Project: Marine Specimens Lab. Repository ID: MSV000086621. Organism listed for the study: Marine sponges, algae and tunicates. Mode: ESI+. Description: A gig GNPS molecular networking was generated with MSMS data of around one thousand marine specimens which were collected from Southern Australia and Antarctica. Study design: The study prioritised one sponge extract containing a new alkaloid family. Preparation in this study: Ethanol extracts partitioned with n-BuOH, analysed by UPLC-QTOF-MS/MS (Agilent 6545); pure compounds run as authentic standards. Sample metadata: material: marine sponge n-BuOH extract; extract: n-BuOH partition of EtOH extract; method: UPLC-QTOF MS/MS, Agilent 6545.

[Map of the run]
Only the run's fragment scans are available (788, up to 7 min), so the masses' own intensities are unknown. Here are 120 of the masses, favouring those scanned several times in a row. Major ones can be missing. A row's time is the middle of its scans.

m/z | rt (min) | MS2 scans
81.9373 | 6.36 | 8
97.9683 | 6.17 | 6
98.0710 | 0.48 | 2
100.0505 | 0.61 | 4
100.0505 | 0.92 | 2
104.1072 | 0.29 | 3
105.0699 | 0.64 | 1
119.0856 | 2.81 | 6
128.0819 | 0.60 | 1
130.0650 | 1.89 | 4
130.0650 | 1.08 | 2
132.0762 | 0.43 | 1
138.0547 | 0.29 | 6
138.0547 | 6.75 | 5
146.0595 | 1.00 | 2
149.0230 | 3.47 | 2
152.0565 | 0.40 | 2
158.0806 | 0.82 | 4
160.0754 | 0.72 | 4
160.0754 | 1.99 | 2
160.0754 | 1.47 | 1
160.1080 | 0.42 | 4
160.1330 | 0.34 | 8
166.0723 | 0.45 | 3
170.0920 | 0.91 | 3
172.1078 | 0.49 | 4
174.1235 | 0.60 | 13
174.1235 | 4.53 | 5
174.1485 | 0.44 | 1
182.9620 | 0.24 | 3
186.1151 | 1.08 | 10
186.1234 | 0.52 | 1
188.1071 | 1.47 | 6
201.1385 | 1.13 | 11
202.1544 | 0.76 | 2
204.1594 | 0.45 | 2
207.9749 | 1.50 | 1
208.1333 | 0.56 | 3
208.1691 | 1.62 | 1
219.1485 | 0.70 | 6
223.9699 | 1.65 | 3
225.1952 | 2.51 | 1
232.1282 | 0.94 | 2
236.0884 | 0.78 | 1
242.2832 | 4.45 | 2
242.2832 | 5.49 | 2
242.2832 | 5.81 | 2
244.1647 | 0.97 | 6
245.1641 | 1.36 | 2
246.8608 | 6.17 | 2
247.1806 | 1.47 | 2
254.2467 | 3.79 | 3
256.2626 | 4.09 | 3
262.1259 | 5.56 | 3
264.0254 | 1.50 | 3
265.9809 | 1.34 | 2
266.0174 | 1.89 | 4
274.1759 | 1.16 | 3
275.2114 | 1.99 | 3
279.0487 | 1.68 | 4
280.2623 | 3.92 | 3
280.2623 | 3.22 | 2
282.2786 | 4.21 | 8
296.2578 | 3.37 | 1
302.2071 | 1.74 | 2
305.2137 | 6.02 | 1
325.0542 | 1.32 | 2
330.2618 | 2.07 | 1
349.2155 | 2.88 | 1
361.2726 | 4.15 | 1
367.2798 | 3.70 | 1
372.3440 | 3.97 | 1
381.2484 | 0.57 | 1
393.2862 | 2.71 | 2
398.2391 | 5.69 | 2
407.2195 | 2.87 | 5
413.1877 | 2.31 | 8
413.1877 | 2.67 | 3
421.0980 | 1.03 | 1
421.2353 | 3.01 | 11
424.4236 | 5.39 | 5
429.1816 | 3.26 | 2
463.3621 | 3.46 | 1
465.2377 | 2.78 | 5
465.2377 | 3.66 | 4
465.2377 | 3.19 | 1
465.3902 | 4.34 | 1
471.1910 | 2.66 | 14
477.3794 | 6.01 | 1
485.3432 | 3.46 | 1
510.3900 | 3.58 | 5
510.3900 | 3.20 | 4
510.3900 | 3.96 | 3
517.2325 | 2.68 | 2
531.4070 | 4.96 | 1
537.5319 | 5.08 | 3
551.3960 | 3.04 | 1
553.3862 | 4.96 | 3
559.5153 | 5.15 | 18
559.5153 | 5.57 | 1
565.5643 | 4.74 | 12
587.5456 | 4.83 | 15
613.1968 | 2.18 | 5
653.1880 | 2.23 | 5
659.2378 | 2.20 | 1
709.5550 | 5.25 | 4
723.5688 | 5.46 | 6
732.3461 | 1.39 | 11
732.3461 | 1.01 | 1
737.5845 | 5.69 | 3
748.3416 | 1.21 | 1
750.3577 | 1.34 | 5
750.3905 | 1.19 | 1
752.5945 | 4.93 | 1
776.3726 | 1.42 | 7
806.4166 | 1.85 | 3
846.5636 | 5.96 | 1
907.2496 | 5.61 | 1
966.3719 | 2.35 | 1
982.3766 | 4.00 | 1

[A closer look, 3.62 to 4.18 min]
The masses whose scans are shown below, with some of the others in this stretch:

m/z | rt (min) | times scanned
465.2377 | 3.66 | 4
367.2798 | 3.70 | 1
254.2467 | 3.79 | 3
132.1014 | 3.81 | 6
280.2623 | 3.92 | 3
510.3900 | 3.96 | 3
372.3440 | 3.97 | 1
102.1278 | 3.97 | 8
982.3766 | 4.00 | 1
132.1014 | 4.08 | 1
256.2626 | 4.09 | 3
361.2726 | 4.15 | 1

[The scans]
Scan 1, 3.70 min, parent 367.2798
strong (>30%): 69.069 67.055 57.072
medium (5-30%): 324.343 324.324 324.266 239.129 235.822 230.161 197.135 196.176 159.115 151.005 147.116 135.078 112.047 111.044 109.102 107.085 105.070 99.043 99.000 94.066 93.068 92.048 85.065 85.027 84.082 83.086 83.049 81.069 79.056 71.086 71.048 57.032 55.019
Low-mass fragments fit 109.102 C8H13+, 107.085 C8H11+, 105.070 C8H9+, 94.066 C6H8N+, 84.082 C5H10N+, 83.086 C6H11+, 71.086 C5H11+, 69.069 C5H9+, 67.055 C5H7+, 55.019 C3H3O+. Possible markers: 84.082 (lysine or pipecolate immonium). Formula: undetermined. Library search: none.

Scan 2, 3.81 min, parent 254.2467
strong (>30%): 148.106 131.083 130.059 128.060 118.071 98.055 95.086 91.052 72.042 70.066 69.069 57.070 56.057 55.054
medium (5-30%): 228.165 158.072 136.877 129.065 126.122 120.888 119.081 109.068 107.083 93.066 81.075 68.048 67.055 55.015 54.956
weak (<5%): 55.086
Ion formula probably C16H32NO+. Some main peaks are unassigned, so the spectrum may be mixed.

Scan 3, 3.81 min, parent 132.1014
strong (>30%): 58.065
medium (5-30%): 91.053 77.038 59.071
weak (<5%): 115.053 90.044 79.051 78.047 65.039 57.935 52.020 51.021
The ion is C6H14NO2+. This scan alone may not settle the call.
Ranked candidates: (3-hydroxy-2-oxopropyl)-trimethylazanium, C[N+](C)(C)CC(=O)CO as [M]+: 4% | Alanine betaine, CC(C(=O)[O-])[N+](C)(C)C as [M]+: 4% | (2-methoxy-2-oxoethyl)-trimethylazanium, COC(=O)C[N+](C)(C)C as [M]+: 3% | none of these: 89%
Assigned peaks: 58.065 = C3H8N+ | 65.039 = C5H5+

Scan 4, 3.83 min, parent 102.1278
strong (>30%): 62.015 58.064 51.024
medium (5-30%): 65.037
Likely formula C6H15N ([M+H]+, ion C6H16N+).

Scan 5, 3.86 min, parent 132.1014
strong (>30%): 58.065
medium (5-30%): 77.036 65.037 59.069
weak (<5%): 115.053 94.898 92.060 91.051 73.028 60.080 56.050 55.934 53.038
Likely formula C6H13NO2 ([M+H]+, ion C6H14NO2+).
Ranked candidates: Alanine betaine, CC(C(=O)[O-])[N+](C)(C)C as [M+H]+: 32% | (2-methoxy-2-oxoethyl)-trimethylazanium, COC(=O)C[N+](C)(C)C as [M]+: 7% | Beta-alanine betaine, C[N+](C)(C)CCC(=O)[O-] as [M+H]+: 4% | (3-hydroxy-2-oxopropyl)-trimethylazanium, C[N+](C)(C)CC(=O)CO as [M]+: 4% | none of these: 53%
Assigned peaks: 58.065 = C3H8N+ | 65.037 = C5H5+

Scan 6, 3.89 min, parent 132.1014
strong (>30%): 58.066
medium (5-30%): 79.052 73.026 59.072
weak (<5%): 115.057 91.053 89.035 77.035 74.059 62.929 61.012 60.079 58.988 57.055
The ion is C6H14NO2+. This scan alone may not settle the call.
Ranked candidates: Alanine betaine, CC(C(=O)[O-])[N+](C)(C)C as [M+H]+: 30% | (2-methoxy-2-oxoethyl)-trimethylazanium, COC(=O)C[N+](C)(C)C as [M]+: 6% | Beta-alanine betaine, C[N+](C)(C)CCC(=O)[O-] as [M+H]+: 4% | (3-hydroxy-2-oxopropyl)-trimethylazanium, C[N+](C)(C)CC(=O)CO as [M]+: 3% | none of these: 57%
Assigned peaks: 58.066 = C3H8N+

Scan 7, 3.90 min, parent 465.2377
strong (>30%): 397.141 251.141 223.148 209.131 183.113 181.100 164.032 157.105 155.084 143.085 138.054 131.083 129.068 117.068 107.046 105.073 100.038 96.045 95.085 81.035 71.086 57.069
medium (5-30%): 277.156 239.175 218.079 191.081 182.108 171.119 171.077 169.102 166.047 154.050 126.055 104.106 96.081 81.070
Low-mass fragments fit 143.085 C11H11+, 104.106 C5H14NO+, 81.035 C5H5O+, 71.086 C5H11+, 57.069 C4H9+. Possible markers: 104.106 (choline). Formula: undetermined. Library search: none.

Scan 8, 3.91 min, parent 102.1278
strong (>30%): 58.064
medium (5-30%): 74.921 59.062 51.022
Likely Triethylamine, CCN(CC)CC (C6H15N, [M+H]+). Likely class: Organonitrogen compounds.
Ranked candidates for C6H15N [M+H]+: Triethylamine, CCN(CC)CC: 76% | none of these: 24%
Assigned peaks: 58.064 = C3H8N+

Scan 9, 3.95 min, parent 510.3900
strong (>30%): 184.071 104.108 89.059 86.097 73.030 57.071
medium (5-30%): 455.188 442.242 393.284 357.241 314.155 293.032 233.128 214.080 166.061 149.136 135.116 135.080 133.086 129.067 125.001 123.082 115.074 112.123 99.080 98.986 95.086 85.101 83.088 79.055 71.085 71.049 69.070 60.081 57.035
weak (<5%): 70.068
Tentatively the lipid LPC O-18:0 (C26H56NO6P, [M+H]+).
Assigned peaks: 57.071 = C4H9+ | 60.081 = C3H10N+ | 69.070 = C5H9+ | 71.049 = C4H7O+ | 71.085 = C5H11+ | 73.030 = C3H5O2+ | 79.055 = C6H7+ | 85.101 = C6H13+ | 86.097 = C5H12N+ | 95.086 = C7H11+ | 99.080 = C6H11O+ | 104.108 = C5H14NO+ | 115.074 = C6H11O2+ | 125.001 = C2H6O4P+ | 135.080 = C9H11O+ | 135.116 = C10H15+ | 166.061 = C5H13NO3P+ | 233.128 = C11H22O3P+ | 357.241 = C16H38O6P+

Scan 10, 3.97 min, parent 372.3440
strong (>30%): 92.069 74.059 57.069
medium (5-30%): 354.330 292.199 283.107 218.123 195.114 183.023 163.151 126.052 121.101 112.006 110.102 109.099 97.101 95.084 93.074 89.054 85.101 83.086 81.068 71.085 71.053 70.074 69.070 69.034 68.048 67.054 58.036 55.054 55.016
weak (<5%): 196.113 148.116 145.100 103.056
Ion formula probably C22H46NO3+.
Assigned peaks: 55.054 = C4H7+ | 57.069 = C4H9+ | 67.054 = C5H7+ | 68.048 = C4H6N+ | 69.034 = C4H5O+ | 69.070 = C5H9+ | 71.085 = C5H11+ | 74.059 = C3H8NO+ | 83.086 = C6H11+ | 85.101 = C6H13+ | 92.069 = C3H10NO2+ | 95.084 = C7H11+ | 97.101 = C7H13+ | 121.101 = C9H13+ | 145.100 = C11H13+

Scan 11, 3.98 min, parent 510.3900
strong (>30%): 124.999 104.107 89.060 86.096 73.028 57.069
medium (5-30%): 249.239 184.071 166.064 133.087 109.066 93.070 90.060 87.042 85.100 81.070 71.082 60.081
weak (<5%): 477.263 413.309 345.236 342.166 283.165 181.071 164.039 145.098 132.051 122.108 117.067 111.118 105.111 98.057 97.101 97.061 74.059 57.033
Likely the lipid LPC O-18:0 (C26H56NO6P, [M+H]+).
Assigned peaks: 57.069 = C4H9+ | 60.081 = C3H10N+ | 73.028 = C3H5O2+ | 74.059 = C3H8NO+ | 81.070 = C6H9+ | 85.100 = C6H13+ | 86.096 = C5H12N+ | 93.070 = C7H9+ | 104.107 = C5H14NO+ | 124.999 = C2H6O4P+ | 283.165 = C12H28O5P+

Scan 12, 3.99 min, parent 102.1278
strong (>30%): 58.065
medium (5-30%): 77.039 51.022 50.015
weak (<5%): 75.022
Likely Triethylamine, CCN(CC)CC (C6H15N, [M+H]+). Likely class: Organonitrogen compounds.
Ranked candidates for C6H15N [M+H]+: Triethylamine, CCN(CC)CC: 76% | none of these: 24%
Assigned peaks: 58.065 = C3H8N+

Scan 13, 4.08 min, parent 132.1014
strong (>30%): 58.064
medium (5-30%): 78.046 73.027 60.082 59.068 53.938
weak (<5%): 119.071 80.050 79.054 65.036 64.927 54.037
The ion is C6H14NO2+. This scan alone may not settle the call.
Ranked candidates: Beta-alanine betaine, C[N+](C)(C)CCC(=O)[O-] as [M]+: 23% | Alanine betaine, CC(C(=O)[O-])[N+](C)(C)C as [M+H]+: 6% | (3-hydroxy-2-oxopropyl)-trimethylazanium, C[N+](C)(C)CC(=O)CO as [M]+: 5% | (2-methoxy-2-oxoethyl)-trimethylazanium, COC(=O)C[N+](C)(C)C as [M]+: 4% | none of these: 62%
Assigned peaks: 58.064 = C3H8N+ | 73.027 = C3H5O2+

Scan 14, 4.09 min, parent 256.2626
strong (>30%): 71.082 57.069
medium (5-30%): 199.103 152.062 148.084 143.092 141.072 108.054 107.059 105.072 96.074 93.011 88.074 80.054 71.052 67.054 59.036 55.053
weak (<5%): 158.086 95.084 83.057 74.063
Likely formula C16H33NO ([M+H]+, ion C16H34NO+).
Ranked candidates for C16H33NO [M+H]+: Palmitamide, CCCCCCCCCCCCCCCC(N)=O: 34% | none of these: 66%
Assigned peaks: 55.053 = C4H7+ | 57.069 = C4H9+ | 67.054 = C5H7+ | 88.074 = C4H10NO+

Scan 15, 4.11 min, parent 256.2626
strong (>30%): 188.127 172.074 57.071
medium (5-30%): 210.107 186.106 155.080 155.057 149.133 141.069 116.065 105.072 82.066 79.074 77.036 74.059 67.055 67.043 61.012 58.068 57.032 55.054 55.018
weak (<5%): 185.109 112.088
Likely formula C16H33NO ([M+H]+, ion C16H34NO+).

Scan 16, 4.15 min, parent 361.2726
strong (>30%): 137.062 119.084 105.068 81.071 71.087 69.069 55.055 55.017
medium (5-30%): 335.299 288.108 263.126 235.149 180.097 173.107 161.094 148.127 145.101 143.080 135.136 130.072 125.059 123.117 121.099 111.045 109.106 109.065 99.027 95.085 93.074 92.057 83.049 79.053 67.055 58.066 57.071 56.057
Ion formula probably C23H37O3+.
Assigned peaks: 55.017 = C3H3O+ | 55.055 = C4H7+ | 57.071 = C4H9+ | 67.055 = C5H7+ | 69.069 = C5H9+ | 71.087 = C5H11+ | 79.053 = C6H7+ | 81.071 = C6H9+ | 83.049 = C5H7O+ | 95.085 = C7H11+ | 105.068 = C8H9+ | 109.065 = C7H9O+ | 111.045 = C6H7O2+ | 119.084 = C9H11+ | 123.117 = C9H15+ | 125.059 = C7H9O2+ | 145.101 = C11H13+

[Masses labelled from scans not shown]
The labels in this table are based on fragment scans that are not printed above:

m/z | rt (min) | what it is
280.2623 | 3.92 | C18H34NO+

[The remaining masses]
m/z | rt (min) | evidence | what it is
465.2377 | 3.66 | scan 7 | unknown
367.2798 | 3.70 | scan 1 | unknown
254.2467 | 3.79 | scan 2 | tentatively C16H32NO+ (the spectrum may be mixed)
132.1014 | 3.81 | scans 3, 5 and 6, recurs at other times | probably C6H13NO2 [M+H]+ (perhaps background, or a peak's tail)
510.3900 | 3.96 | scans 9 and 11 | likely LPC O-18:0, C26H56NO6P [M+H]+
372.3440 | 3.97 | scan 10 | tentatively C22H46NO3+
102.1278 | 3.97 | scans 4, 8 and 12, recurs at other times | likely Triethylamine, C6H15N [M+H]+, usually a lab contaminant (perhaps background, or a peak's tail)
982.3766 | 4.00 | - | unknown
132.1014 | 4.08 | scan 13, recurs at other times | probably C6H14NO2+ (perhaps background, or a peak's tail)
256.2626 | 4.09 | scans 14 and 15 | probably C16H33NO [M+H]+
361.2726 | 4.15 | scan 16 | tentatively C23H37O3+